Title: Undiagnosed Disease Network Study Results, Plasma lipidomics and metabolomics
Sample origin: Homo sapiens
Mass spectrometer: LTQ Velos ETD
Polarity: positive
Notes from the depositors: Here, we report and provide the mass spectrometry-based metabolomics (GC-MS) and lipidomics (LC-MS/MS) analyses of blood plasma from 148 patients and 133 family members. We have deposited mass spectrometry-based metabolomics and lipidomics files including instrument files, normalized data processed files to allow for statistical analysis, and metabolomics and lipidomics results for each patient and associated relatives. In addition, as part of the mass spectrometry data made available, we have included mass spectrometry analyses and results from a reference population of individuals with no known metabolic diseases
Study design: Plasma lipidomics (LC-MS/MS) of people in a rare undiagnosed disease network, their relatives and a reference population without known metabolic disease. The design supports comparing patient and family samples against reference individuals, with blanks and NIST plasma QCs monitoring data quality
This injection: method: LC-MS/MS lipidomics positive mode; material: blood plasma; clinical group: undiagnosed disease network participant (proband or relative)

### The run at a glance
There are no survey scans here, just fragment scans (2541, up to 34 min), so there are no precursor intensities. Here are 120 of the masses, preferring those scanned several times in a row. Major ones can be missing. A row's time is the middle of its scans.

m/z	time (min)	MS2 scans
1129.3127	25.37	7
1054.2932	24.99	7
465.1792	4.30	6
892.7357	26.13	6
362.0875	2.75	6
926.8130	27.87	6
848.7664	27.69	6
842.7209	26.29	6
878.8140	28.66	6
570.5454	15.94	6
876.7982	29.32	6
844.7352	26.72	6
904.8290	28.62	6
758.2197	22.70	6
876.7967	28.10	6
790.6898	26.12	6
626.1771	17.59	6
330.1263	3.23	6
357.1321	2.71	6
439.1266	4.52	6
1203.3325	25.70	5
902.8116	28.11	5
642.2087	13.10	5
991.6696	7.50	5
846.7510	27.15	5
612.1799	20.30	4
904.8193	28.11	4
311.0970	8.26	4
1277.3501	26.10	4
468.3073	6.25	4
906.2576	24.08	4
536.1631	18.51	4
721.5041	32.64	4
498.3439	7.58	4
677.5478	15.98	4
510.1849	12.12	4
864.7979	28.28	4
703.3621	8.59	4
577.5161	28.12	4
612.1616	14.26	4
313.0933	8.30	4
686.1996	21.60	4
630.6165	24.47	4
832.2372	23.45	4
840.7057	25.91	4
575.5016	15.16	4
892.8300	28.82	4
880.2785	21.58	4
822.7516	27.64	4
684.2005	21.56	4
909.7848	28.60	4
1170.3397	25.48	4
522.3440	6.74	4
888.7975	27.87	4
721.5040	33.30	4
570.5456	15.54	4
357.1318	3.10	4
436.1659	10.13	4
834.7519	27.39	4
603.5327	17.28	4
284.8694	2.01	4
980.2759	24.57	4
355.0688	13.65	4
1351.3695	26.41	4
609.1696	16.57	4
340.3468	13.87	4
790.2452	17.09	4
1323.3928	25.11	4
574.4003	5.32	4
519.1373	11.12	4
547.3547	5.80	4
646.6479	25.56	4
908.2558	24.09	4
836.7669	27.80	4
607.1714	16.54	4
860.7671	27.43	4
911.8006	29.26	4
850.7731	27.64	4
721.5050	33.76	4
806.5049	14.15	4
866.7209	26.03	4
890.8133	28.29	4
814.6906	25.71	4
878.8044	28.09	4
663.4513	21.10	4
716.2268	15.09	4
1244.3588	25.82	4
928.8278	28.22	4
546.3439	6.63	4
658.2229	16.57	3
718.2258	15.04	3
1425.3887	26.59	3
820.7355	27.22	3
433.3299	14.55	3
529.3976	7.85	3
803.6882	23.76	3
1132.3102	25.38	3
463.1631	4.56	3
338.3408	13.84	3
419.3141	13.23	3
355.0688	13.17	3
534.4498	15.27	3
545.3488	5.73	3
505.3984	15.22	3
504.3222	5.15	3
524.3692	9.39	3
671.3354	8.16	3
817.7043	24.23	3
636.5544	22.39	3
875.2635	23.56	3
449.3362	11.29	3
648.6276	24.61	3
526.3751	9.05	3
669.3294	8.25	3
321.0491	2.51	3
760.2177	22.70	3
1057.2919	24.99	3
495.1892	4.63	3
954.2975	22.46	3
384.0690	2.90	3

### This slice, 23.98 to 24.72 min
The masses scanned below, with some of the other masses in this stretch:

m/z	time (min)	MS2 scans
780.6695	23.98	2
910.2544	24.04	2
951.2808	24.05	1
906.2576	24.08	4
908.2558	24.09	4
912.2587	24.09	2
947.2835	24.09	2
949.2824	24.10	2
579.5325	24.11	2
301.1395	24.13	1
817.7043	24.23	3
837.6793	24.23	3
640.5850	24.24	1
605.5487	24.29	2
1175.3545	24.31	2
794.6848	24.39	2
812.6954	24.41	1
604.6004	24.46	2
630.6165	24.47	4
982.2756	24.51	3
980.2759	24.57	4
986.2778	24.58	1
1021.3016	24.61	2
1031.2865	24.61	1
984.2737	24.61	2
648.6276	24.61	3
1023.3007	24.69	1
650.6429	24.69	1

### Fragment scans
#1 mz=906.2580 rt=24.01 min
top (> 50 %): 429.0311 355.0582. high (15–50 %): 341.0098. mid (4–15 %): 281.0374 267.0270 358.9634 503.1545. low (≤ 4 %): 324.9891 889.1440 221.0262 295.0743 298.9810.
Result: Likely siloxane background ion. This scan alone may not settle the call. Estimated probability 0.93.

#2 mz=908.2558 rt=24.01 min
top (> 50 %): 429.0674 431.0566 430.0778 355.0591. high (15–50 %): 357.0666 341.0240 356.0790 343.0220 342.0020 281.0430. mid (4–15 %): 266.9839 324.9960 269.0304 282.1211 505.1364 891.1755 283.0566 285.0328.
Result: Likely siloxane background ion. This scan alone may not settle the call. Estimated probability 0.93.

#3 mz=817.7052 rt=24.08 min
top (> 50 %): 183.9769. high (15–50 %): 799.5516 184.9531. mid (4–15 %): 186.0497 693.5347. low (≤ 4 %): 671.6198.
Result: Ion formula probably C47H96N2O6P+. What was isolated is the M+2 isotope of that ion.

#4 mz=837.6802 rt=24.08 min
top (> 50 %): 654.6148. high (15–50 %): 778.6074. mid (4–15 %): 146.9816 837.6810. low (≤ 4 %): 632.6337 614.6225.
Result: Likely the lipid SM 42:1;O2 (C47H95N2O6P, [M+Na]+). Estimated probability 0.83.
Fragment ions: 837.6810 C47H95N2NaO6P+ (precursor); 778.6074 C44H86NNaO6P+; 146.9816 C2H5NaO4P+

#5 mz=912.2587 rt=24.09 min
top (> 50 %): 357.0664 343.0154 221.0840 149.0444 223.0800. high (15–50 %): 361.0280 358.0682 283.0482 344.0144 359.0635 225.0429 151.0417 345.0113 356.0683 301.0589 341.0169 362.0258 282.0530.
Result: By mass alone: 149.0444 C5H9O5+.

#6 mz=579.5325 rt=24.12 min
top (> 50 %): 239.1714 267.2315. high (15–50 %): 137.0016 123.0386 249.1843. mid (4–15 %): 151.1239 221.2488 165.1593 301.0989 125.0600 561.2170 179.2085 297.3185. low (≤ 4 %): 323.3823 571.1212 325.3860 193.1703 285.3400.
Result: Ion formula C37H71O4+; adduct and structure open. This scan alone may not settle the call.

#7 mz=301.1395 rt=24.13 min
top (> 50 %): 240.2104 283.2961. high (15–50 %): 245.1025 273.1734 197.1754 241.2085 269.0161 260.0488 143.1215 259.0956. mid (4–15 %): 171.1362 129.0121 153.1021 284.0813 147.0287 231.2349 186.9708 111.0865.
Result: Ion formula C16H22NaO4+; adduct and structure open. This ion alone may not settle the call.

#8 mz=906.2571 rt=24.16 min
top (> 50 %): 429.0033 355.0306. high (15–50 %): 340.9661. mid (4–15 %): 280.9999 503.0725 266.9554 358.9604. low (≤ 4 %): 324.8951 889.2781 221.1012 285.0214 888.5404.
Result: Likely siloxane background ion. This scan alone may not settle the call. Estimated probability 0.93.

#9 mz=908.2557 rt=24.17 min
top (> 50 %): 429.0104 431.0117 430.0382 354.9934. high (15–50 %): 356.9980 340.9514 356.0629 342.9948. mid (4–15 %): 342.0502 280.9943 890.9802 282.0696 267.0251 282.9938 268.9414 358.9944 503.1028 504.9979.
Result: Likely siloxane background ion. This scan alone may not settle the call. Estimated probability 0.93.

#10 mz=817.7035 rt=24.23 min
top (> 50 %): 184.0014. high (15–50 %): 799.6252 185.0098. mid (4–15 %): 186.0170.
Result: Ion formula probably C47H96N2O6P+. What was isolated is the M+2 isotope of that ion.

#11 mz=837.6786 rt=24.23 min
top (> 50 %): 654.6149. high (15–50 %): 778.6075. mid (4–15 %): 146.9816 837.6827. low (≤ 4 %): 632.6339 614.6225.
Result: Likely the lipid SM 42:1;O2 (C47H95N2O6P, [M+Na]+). Estimated probability 0.83.
Fragment ions: 837.6827 C47H95N2NaO6P+ (precursor); 778.6075 C44H86NNaO6P+; 146.9816 C2H5NaO4P+

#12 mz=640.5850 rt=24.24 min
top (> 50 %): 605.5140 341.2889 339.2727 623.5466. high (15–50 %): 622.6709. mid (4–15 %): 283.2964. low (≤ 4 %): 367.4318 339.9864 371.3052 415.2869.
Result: Ion formula probably C39H78NO5+. This scan alone may not settle the call. Some main peaks are unassigned, so the spectrum may be mixed.

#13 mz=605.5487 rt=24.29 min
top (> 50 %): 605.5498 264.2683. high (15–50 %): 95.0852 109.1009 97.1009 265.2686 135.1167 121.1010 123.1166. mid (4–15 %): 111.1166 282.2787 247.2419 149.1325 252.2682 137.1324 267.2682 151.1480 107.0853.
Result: Ion formula probably C39H73O4+. This scan alone may not settle the call. Estimated probability 0.74.
Fragment ions: 605.5498 C39H73O4+ (precursor); 267.2682 C18H35O+; 247.2419 C18H31+; 151.1480 C11H19+; 149.1325 C11H17+; 137.1324 C10H17+; 135.1167 C10H15+; 123.1166 C9H15+; 121.1010 C9H13+; 111.1166 C8H15+; 109.1009 C8H13+; 107.0853 C8H11+; 97.1009 C7H13+; 95.0852 C7H11+

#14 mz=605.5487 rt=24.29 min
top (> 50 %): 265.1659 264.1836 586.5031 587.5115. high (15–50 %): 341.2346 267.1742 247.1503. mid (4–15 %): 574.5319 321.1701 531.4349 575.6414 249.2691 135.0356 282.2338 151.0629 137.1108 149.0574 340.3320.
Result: Ion formula C39H73O4+; adduct and structure open. This scan alone may not settle the call. Some main peaks are unassigned, so the spectrum may be mixed.

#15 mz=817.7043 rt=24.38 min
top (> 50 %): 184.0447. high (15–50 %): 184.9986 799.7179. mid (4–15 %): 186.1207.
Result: Ion formula probably C47H96N2O6P+. What was isolated is the M+2 isotope of that ion.

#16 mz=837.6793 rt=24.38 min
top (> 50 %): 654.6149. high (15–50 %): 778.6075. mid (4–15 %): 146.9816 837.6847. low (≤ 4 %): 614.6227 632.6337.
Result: Likely the lipid SM 42:1;O2 (C47H95N2O6P, [M+Na]+). Estimated probability 0.83.
Fragment ions: 837.6847 C47H95N2NaO6P+ (precursor); 778.6075 C44H86NNaO6P+; 146.9816 C2H5NaO4P+

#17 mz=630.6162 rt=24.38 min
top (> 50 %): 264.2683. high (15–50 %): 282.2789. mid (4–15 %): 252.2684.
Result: A weak lead: Cer 42:2;O2, C42H81NO3, [M+H-H2O]+. Estimated probability 0.67.
Fragment ions: 282.2789 C18H36NO+; 264.2683 C18H34N+; 252.2684 C17H34N+

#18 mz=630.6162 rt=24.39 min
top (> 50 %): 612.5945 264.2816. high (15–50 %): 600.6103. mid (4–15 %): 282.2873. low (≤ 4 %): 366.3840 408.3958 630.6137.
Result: Ion formula probably C42H80NO2+. This scan alone may not settle the call. Some main peaks are unassigned, so the spectrum may be mixed.

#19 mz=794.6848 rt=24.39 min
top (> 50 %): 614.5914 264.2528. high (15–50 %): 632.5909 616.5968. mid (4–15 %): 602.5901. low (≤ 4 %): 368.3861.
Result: Ion formula C48H92NO7+; adduct and structure open. This scan alone may not settle the call.

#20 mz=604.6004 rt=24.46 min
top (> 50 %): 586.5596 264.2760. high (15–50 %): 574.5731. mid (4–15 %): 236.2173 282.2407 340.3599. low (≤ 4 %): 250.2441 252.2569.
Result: Ion formula C40H78NO2+; adduct and structure open. This scan alone may not settle the call. Some main peaks are unassigned, so the spectrum may be mixed.

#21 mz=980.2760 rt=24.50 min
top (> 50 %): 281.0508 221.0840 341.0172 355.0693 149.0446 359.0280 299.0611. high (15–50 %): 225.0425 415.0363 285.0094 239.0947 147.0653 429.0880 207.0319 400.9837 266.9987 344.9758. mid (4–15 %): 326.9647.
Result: By mass alone: 149.0446 C5H9O5+, 147.0653 C6H11O4+.

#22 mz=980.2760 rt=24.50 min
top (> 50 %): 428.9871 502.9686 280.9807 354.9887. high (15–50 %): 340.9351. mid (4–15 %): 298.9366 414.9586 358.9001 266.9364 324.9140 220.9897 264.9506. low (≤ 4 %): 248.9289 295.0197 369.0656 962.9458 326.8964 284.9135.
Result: Likely formula C45H51NO22 ([M+Na]+, ion C45H51NNaO22+). This scan alone may not settle the call. Estimated probability 0.87.

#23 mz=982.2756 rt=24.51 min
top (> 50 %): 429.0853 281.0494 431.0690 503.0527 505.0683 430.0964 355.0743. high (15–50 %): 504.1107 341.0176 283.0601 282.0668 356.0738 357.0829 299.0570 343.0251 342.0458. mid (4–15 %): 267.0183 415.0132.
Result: Likely siloxane background ion. This scan alone may not settle the call. Estimated probability 0.93.

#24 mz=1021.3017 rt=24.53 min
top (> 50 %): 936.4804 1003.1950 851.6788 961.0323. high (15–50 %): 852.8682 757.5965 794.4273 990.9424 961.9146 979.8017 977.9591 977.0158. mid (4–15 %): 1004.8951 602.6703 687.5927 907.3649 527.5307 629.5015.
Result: Ion formula probably C47H54N2NaO22+. This ion alone may not settle the call. Some main peaks are unassigned, so the spectrum may be mixed.

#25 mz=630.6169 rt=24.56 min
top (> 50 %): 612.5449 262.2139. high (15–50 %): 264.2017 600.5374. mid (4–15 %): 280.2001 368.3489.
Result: Likely inorganic or metal-containing ion. Estimated probability 0.80.

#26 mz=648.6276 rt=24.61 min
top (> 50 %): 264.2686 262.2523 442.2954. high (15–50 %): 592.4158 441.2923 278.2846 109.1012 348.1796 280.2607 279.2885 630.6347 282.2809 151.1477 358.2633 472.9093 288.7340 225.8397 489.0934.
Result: Likely formula C42H81NO3 ([M+H]+, ion C42H82NO3+).

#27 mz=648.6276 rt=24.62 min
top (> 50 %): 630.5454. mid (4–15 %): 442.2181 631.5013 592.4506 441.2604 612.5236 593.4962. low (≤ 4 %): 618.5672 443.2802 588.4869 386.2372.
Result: Ion formula C42H82NO3+; adduct and structure open. This scan alone may not settle the call. Some main peaks are unassigned, so the spectrum may be mixed.

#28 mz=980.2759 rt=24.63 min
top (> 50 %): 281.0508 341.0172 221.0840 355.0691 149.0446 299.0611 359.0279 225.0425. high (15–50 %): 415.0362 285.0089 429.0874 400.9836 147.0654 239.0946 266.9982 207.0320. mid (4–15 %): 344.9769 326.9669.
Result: By mass alone: 149.0446 C5H9O5+, 147.0654 C6H11O4+.

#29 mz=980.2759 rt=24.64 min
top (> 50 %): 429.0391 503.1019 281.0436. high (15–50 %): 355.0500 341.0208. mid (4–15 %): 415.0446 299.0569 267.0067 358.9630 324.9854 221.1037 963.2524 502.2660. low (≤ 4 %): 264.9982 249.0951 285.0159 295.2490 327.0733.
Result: Likely formula C45H51NO22 ([M+Na]+, ion C45H51NNaO22+). This scan alone may not settle the call. Estimated probability 0.80.
Fragment ions: 963.2524 C45H48NaO22+; 281.0436 C16H9O5+

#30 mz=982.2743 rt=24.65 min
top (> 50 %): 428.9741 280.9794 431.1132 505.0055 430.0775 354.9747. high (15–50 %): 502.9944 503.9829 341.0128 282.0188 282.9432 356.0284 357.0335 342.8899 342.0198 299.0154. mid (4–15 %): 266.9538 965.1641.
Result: Ion formula probably C43H52NO25+. This scan alone may not settle the call. Estimated probability 0.69.
Fragment ions: 502.9944 C17H11O18+; 431.1132 C25H19O7+; 341.0128 C13H9O11+

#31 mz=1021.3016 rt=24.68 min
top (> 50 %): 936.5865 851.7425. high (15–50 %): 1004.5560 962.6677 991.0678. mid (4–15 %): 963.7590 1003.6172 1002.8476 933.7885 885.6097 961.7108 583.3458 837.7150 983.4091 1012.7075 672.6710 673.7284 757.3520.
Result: Ion formula probably C47H54N2NaO22+. This ion alone may not settle the call. Some main peaks are unassigned, so the spectrum may be mixed.

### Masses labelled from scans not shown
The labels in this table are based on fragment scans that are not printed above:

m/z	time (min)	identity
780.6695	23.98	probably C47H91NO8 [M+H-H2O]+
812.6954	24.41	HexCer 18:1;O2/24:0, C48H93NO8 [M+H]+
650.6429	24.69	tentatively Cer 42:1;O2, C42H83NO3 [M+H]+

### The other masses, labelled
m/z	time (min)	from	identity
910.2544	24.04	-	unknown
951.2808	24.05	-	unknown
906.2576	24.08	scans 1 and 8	probably a siloxane background ion
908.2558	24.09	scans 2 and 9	probably a siloxane background ion
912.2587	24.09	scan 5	unknown
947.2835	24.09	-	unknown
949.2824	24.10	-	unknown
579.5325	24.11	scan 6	probably C37H71O4+
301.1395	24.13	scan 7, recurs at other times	probably C16H22NaO4+ (perhaps background, or a peak's tail)
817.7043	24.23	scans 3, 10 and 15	perhaps an isotope peak of C47H96N2O6P+
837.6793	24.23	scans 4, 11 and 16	likely SM 42:1;O2, C47H95N2O6P [M+Na]+
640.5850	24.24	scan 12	tentatively C39H78NO5+ (the spectrum may be mixed)
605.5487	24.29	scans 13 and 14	tentatively C39H73O4+
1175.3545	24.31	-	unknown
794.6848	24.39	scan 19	probably C48H92NO7+
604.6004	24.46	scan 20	probably C40H78NO2+ (the spectrum may be mixed)
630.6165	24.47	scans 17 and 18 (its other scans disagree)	tentatively Cer 42:2;O2, C42H81NO3 [M+H-H2O]+
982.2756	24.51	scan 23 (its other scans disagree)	probably a siloxane background ion
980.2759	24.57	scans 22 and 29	probably C45H51NO22 [M+Na]+
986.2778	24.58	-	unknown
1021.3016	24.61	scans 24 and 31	tentatively C47H54N2NaO22+ (the spectrum may be mixed)
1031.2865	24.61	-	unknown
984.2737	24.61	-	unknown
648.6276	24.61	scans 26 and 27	probably C42H81NO3 [M+H]+
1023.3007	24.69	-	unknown